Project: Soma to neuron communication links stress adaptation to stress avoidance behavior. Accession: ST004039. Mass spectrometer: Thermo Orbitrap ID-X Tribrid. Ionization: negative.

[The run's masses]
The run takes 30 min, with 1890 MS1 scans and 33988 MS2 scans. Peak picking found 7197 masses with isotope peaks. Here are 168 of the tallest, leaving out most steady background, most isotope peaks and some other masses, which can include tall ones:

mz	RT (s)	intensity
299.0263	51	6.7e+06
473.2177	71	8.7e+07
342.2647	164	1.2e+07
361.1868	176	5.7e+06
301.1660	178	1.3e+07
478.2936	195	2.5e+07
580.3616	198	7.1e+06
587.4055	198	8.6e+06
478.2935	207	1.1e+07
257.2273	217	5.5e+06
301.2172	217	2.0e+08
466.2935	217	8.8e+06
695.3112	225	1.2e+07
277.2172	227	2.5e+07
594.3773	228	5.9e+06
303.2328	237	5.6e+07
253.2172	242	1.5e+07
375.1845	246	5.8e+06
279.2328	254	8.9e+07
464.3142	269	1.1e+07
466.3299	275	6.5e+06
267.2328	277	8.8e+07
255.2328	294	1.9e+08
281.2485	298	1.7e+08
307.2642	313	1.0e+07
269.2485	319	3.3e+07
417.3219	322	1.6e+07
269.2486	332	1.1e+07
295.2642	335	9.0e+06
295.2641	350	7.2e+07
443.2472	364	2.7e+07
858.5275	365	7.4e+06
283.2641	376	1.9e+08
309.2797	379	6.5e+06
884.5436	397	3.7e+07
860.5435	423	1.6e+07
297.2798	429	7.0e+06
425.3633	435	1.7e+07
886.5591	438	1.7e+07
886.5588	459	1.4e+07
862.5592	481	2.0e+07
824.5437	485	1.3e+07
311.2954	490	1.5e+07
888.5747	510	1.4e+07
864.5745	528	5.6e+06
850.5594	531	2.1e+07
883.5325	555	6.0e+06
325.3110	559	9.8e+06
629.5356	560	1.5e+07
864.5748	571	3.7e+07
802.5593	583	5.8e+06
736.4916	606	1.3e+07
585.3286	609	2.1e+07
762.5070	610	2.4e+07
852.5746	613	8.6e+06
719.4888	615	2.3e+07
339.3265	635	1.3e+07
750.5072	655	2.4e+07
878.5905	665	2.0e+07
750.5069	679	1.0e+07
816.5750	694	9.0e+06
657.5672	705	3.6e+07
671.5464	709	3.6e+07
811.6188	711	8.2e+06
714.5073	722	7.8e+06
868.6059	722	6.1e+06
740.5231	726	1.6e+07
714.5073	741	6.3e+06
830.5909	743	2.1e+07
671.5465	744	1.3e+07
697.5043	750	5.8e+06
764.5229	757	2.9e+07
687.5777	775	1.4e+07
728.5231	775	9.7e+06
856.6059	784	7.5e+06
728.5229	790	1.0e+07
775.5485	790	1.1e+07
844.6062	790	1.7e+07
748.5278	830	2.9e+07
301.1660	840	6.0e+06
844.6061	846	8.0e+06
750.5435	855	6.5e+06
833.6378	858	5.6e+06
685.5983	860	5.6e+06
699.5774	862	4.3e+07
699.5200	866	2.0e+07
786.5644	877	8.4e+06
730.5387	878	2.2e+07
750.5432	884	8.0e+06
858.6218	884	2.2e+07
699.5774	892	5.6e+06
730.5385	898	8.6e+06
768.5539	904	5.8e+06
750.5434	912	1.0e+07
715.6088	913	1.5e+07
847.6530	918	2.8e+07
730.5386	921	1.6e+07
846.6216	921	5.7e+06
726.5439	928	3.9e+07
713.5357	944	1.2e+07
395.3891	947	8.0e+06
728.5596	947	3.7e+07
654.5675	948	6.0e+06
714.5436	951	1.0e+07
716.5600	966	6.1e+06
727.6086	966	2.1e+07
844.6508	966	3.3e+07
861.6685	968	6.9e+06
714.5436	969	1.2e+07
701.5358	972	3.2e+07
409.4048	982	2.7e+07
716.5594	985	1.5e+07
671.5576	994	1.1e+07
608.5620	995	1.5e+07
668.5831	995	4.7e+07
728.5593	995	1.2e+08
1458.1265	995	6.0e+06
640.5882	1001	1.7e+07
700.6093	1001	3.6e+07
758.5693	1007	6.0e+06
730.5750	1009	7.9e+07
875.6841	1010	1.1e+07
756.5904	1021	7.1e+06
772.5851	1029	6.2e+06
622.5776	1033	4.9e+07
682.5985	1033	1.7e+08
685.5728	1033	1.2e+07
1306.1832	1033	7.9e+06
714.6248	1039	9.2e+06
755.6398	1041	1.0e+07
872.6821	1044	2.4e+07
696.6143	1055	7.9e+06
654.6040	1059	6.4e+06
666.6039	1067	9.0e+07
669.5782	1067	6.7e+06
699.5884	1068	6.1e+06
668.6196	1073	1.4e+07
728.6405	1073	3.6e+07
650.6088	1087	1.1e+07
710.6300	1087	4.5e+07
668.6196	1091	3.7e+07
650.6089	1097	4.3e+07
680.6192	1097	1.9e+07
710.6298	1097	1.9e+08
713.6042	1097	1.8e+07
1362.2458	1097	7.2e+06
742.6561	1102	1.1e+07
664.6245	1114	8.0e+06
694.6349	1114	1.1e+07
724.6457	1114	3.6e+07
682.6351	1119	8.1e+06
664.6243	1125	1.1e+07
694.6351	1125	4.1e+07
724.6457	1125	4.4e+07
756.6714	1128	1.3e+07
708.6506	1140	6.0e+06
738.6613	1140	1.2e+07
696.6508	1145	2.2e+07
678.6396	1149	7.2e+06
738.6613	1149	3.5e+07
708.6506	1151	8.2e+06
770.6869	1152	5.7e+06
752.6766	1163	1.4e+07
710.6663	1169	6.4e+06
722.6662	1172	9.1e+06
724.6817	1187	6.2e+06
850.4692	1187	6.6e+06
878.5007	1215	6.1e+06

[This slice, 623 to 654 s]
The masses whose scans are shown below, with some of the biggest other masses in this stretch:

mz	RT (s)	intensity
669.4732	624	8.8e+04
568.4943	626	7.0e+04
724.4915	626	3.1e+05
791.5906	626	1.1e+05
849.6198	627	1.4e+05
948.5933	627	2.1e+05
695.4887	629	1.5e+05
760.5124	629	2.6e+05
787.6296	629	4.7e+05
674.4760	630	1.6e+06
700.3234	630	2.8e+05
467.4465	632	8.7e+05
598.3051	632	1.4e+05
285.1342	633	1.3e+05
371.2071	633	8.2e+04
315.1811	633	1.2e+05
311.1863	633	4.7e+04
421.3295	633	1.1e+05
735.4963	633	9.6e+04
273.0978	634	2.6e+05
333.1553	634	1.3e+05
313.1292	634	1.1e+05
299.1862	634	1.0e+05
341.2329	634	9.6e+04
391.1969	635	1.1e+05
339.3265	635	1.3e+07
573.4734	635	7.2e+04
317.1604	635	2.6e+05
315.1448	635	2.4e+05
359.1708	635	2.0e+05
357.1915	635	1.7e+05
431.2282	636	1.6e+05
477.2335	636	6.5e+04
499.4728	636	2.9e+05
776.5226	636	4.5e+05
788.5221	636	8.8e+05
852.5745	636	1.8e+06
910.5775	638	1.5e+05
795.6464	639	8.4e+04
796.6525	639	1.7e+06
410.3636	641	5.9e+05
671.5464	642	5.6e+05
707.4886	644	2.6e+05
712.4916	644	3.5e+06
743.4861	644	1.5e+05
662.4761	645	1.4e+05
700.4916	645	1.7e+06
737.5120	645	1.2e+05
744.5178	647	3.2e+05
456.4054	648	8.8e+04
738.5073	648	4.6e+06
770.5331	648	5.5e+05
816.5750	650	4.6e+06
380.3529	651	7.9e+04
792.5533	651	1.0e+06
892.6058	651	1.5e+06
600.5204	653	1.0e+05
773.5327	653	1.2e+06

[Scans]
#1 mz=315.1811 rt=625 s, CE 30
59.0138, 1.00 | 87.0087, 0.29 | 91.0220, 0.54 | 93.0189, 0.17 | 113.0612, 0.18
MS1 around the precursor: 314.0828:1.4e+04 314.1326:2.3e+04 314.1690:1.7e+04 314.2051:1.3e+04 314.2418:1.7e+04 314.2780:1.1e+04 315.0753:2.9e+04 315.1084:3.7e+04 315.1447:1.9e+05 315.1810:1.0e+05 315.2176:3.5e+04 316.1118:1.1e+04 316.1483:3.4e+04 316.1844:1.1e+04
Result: Ion formula C16H27O6-; adduct and structure open. A better scan would help confirm this. The spectrum may be mixed.
Peak formulas, by exact mass: 59.0138: C2H3O2-; 87.0087: C3H3O3-; 93.0189: C2H5O4-; 113.0612: C6H9O2-

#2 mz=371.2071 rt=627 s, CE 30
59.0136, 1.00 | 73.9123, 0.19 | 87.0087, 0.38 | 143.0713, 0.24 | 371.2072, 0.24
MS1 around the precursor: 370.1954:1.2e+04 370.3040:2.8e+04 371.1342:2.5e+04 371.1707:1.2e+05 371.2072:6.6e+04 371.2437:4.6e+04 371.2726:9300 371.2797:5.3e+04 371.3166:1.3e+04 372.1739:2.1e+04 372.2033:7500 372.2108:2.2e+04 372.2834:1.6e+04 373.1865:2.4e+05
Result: Best ion formula, uncertain: C19H31O7-. A better scan would help confirm this. The spectrum may be mixed.
Peak formulas, by exact mass: 59.0136: C2H3O2-; 87.0087: C3H3O3-; 143.0713: C7H11O3-; 371.2072: precursor

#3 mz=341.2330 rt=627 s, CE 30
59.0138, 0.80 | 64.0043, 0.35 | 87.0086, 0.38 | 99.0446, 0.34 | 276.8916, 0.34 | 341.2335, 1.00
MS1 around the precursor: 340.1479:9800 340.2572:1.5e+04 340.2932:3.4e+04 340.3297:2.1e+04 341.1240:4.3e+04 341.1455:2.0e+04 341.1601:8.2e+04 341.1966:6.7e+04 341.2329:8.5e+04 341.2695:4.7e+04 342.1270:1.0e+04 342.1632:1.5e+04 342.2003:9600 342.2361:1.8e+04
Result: Ion formula C19H33O5-; adduct and structure open.
Peak formulas, by exact mass: 59.0138: C2H3O2-; 87.0086: C3H3O3-; 99.0446: C5H7O2-; 341.2335: precursor

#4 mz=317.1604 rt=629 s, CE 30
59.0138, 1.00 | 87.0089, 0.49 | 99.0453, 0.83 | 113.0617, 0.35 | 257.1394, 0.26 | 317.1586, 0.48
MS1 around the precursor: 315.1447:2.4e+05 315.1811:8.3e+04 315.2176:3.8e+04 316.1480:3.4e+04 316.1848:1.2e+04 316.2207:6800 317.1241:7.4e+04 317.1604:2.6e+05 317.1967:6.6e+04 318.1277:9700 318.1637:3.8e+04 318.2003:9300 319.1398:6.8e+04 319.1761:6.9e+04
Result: Ion formula C15H25O7-; adduct and structure open.
Peak formulas, by exact mass: 59.0138: C2H3O2-; 87.0089: C3H3O3-; 99.0453: C5H7O2-; 113.0617: C6H9O2-; 257.1394: C13H21O5- loss of C2H4O2; 317.1586: precursor

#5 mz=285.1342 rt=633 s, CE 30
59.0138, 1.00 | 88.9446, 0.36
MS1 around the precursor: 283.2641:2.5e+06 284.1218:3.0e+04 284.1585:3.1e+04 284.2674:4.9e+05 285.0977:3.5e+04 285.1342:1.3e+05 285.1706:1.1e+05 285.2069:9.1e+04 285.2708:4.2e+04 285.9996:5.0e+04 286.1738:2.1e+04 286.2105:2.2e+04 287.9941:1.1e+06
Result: Best ion formula, uncertain: C14H21O6-. A better scan would help confirm this. The spectrum may be mixed.
Peak formulas, by exact mass: 59.0138: C2H3O2-

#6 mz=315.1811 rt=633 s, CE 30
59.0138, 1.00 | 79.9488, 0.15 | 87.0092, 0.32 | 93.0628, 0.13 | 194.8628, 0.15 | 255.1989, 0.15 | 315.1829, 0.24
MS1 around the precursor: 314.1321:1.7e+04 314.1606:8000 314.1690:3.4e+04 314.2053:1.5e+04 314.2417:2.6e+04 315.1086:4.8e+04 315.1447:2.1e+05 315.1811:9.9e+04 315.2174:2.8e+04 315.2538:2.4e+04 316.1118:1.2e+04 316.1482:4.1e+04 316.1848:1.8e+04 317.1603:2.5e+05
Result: Best ion formula, uncertain: C16H27O6-. The spectrum may be mixed.
Peak formulas, by exact mass: 59.0138: C2H3O2-; 87.0092: C3H3O3-; 315.1829: precursor

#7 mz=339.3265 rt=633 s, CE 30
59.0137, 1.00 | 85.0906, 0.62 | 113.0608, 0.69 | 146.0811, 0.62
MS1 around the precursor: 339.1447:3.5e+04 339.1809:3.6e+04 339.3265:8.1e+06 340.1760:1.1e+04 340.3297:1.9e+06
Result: Best ion formula, uncertain: C22H43O2-.
Peak formulas, by exact mass: 59.0137: C2H3O2-; 113.0608: C6H9O2-

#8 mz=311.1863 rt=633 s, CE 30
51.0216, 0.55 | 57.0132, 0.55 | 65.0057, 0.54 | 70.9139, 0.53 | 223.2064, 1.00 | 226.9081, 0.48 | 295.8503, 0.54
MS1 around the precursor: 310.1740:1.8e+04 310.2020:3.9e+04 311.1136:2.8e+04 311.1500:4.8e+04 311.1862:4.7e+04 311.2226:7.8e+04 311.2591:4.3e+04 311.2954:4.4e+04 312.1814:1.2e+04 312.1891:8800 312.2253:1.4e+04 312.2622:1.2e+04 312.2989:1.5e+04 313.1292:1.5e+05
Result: Best ion formula, uncertain: C17H27O5-. A better scan would help confirm this. The spectrum may be mixed.

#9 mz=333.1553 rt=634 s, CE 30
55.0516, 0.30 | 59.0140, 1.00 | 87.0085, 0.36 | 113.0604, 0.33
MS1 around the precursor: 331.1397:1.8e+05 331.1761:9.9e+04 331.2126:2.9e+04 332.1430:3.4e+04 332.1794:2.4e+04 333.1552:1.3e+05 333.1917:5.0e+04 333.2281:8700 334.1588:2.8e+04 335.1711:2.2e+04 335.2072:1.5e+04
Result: Best ion formula, uncertain: C15H25O8-. A better scan would help confirm this.
Peak formulas, by exact mass: 59.0140: C2H3O2-; 87.0085: C3H3O3-; 113.0604: C6H9O2-

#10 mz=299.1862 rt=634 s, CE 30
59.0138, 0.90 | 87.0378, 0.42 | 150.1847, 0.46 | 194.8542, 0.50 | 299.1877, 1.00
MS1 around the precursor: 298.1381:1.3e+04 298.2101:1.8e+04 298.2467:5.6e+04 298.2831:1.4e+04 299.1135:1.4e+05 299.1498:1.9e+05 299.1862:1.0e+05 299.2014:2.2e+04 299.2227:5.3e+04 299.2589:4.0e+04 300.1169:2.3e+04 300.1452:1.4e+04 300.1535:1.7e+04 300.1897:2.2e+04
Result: Ion formula C16H27O5-; adduct and structure open. A better scan would help confirm this. The spectrum may be mixed.

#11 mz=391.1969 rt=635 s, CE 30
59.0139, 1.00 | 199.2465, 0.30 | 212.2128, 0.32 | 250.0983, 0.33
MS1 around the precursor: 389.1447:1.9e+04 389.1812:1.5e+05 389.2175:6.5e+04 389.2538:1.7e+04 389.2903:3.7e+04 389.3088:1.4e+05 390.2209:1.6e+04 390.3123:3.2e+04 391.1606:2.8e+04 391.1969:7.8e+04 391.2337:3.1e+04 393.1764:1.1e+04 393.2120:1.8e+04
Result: Best ion formula, uncertain: C18H31O9-. A better scan would help confirm this.
Peak formulas, by exact mass: 59.0139: C2H3O2-

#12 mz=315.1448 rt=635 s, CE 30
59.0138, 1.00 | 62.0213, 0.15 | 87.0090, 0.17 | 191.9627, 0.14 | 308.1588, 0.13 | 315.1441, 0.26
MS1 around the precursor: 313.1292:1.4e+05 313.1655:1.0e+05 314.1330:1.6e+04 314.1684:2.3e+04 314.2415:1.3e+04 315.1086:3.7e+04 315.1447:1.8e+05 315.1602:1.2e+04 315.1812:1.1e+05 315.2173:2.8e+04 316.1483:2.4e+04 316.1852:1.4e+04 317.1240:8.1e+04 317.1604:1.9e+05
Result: Ion formula C15H23O7-; adduct and structure open. A better scan would help confirm this. The spectrum may be mixed.
Peak formulas, by exact mass: 59.0138: C2H3O2-; 87.0090: C3H3O3-; 315.1441: precursor

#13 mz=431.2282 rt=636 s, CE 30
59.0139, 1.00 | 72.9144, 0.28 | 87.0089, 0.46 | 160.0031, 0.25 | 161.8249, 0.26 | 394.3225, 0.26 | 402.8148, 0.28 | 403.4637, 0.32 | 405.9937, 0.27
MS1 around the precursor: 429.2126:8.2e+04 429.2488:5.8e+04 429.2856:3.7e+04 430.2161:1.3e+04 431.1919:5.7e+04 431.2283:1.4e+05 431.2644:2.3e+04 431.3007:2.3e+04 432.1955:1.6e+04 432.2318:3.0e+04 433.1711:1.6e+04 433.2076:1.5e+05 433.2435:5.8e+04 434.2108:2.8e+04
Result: Best ion formula, uncertain: C21H35O9-. Some main peaks are unassigned, so the spectrum may be mixed.

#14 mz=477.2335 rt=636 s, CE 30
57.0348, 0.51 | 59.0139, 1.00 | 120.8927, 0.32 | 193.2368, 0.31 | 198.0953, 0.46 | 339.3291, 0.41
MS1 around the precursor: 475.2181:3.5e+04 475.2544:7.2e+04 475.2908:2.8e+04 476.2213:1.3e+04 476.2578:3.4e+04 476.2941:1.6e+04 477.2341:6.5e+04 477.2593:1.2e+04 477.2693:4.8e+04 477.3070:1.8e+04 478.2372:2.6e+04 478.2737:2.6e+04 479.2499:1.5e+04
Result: Best ion formula, uncertain: C22H37O11-. The spectrum may be mixed.
Peak formulas, by exact mass: 57.0348: C3H5O-; 59.0139: C2H3O2-

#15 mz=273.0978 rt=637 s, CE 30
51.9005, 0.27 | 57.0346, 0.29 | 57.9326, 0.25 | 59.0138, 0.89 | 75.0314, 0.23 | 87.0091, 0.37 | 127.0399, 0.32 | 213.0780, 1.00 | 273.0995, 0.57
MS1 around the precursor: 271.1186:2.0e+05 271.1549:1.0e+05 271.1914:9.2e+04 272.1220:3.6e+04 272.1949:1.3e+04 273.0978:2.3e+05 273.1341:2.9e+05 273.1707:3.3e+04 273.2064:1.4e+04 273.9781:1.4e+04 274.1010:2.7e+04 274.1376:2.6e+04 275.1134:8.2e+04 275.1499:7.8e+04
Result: Ion formula C12H17O7-; adduct and structure open. The spectrum may be mixed.
Peak formulas, by exact mass: 57.0346: C3H5O-; 59.0138: C2H3O2-; 87.0091: C3H3O3-; 127.0399: C6H7O3-; 273.0995: precursor

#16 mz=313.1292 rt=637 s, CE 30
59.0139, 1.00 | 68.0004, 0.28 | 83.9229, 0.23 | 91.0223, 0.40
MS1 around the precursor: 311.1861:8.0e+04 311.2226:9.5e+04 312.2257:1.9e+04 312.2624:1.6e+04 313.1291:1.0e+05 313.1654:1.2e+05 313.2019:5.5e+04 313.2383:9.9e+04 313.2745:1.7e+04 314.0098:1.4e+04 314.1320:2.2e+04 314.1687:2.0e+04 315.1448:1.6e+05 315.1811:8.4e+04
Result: Best ion formula, uncertain: C15H21O7-. A better scan would help confirm this. The spectrum may be mixed.
Peak formulas, by exact mass: 59.0139: C2H3O2-

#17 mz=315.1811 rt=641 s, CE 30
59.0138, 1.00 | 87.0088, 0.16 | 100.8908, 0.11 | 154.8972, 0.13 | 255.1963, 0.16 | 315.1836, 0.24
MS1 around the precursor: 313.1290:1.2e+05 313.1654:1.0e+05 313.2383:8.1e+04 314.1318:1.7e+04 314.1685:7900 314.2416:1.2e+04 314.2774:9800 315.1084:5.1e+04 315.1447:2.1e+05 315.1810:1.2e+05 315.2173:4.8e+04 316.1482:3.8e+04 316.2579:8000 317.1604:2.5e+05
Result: Ion formula C16H27O6-; adduct and structure open.
Peak formulas, by exact mass: 59.0138: C2H3O2-; 87.0088: C3H3O3-; 315.1836: precursor

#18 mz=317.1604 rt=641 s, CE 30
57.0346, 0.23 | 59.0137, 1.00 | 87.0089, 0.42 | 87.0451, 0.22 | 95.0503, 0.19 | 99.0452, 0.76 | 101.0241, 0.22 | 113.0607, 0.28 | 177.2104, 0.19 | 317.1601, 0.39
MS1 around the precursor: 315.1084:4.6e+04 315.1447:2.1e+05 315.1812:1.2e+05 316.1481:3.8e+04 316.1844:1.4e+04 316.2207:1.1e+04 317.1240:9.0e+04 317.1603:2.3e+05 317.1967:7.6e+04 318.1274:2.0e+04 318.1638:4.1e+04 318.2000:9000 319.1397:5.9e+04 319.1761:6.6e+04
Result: Ion formula C15H25O7-; adduct and structure open.
Peak formulas, by exact mass: 57.0346: C3H5O-; 59.0137: C2H3O2-; 87.0089: C3H3O3-; 87.0451: C4H7O2-; 95.0503: C6H7O-; 99.0452: C5H7O2-; 101.0241: C4H5O3-; 113.0607: C6H9O2-; 317.1601: precursor

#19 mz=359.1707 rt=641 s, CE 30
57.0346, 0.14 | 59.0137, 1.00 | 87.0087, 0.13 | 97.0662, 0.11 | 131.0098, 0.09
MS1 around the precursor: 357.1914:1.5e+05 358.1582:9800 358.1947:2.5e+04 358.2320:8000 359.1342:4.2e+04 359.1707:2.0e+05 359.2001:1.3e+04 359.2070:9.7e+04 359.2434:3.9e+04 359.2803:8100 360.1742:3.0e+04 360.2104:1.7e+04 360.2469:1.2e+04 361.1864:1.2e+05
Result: Ion formula C17H27O8-; adduct and structure open.
Peak formulas, by exact mass: 57.0346: C3H5O-; 59.0137: C2H3O2-; 87.0087: C3H3O3-; 97.0662: C6H9O-

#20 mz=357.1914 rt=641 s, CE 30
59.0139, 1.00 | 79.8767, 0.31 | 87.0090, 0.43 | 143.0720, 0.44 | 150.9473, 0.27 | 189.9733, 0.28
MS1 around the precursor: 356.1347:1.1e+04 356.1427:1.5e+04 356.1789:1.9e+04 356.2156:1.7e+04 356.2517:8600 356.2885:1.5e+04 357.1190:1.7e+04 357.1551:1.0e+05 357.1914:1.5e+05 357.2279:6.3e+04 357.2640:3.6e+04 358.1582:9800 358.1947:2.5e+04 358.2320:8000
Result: Ion formula C18H29O7-; adduct and structure open.
Peak formulas, by exact mass: 59.0139: C2H3O2-; 87.0090: C3H3O3-; 143.0720: C7H11O3-

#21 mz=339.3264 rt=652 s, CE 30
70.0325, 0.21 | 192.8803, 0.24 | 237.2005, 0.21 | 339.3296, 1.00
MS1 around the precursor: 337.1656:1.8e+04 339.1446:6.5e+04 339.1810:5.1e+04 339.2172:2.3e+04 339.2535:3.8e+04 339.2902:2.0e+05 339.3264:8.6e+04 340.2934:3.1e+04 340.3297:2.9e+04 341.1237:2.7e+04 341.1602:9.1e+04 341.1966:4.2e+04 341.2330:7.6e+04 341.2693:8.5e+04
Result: Best ion formula, uncertain: C22H43O2-. A better scan would help confirm this. The spectrum may be mixed.

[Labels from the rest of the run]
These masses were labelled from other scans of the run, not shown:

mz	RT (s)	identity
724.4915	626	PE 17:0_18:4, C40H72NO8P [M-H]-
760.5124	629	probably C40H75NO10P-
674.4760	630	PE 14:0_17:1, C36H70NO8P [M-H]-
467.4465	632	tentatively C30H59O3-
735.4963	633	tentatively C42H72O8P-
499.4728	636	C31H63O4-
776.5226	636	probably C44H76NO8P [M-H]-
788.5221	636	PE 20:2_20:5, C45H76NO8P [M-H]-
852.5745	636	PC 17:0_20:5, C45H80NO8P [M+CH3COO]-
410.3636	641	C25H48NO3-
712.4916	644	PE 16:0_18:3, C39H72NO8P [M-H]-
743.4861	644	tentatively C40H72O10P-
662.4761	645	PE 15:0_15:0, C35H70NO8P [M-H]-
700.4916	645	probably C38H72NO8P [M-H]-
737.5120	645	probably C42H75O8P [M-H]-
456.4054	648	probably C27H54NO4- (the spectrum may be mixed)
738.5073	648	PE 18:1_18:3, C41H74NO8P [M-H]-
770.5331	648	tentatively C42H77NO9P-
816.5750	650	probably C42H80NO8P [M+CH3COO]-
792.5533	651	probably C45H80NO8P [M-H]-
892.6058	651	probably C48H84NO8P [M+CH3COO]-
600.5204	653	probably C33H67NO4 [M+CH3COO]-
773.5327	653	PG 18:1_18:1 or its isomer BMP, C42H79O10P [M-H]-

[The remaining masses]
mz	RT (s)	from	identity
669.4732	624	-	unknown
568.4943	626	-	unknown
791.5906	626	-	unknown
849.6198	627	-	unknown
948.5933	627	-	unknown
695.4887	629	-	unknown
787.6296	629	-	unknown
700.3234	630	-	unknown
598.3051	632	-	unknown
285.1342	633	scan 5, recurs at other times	tentatively C14H21O6- (the spectrum may be mixed) (perhaps background, or a peak's tail)
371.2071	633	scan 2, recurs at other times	tentatively C19H31O7- (the spectrum may be mixed) (perhaps background, or a peak's tail)
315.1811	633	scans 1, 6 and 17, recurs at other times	probably C16H27O6- (the spectrum may be mixed) (perhaps background, or a peak's tail)
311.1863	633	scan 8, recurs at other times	tentatively C17H27O5- (the spectrum may be mixed) (perhaps background, or a peak's tail)
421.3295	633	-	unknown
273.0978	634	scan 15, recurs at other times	C12H17O7- (the spectrum may be mixed) (perhaps background, or a peak's tail)
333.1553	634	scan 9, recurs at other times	tentatively C15H25O8- (perhaps background, or a peak's tail)
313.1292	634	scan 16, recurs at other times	tentatively C15H21O7- (the spectrum may be mixed) (perhaps background, or a peak's tail)
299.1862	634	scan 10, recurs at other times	probably C16H27O5- (the spectrum may be mixed) (perhaps background, or a peak's tail)
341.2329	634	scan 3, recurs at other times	C19H33O5- (perhaps background, or a peak's tail)
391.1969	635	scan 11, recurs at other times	tentatively C18H31O9- (perhaps background, or a peak's tail)
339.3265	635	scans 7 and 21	tentatively C22H43O2-
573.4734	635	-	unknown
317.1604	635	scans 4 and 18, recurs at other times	C15H25O7- (perhaps background, or a peak's tail)
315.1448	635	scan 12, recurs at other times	probably C15H23O7- (the spectrum may be mixed) (perhaps background, or a peak's tail)
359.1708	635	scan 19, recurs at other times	C17H27O8- (perhaps background, or a peak's tail)
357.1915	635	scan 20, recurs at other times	C18H29O7- (perhaps background, or a peak's tail)
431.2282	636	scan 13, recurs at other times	tentatively C21H35O9- (the spectrum may be mixed) (perhaps background, or a peak's tail)
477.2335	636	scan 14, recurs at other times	tentatively C22H37O11- (the spectrum may be mixed) (perhaps background, or a peak's tail)
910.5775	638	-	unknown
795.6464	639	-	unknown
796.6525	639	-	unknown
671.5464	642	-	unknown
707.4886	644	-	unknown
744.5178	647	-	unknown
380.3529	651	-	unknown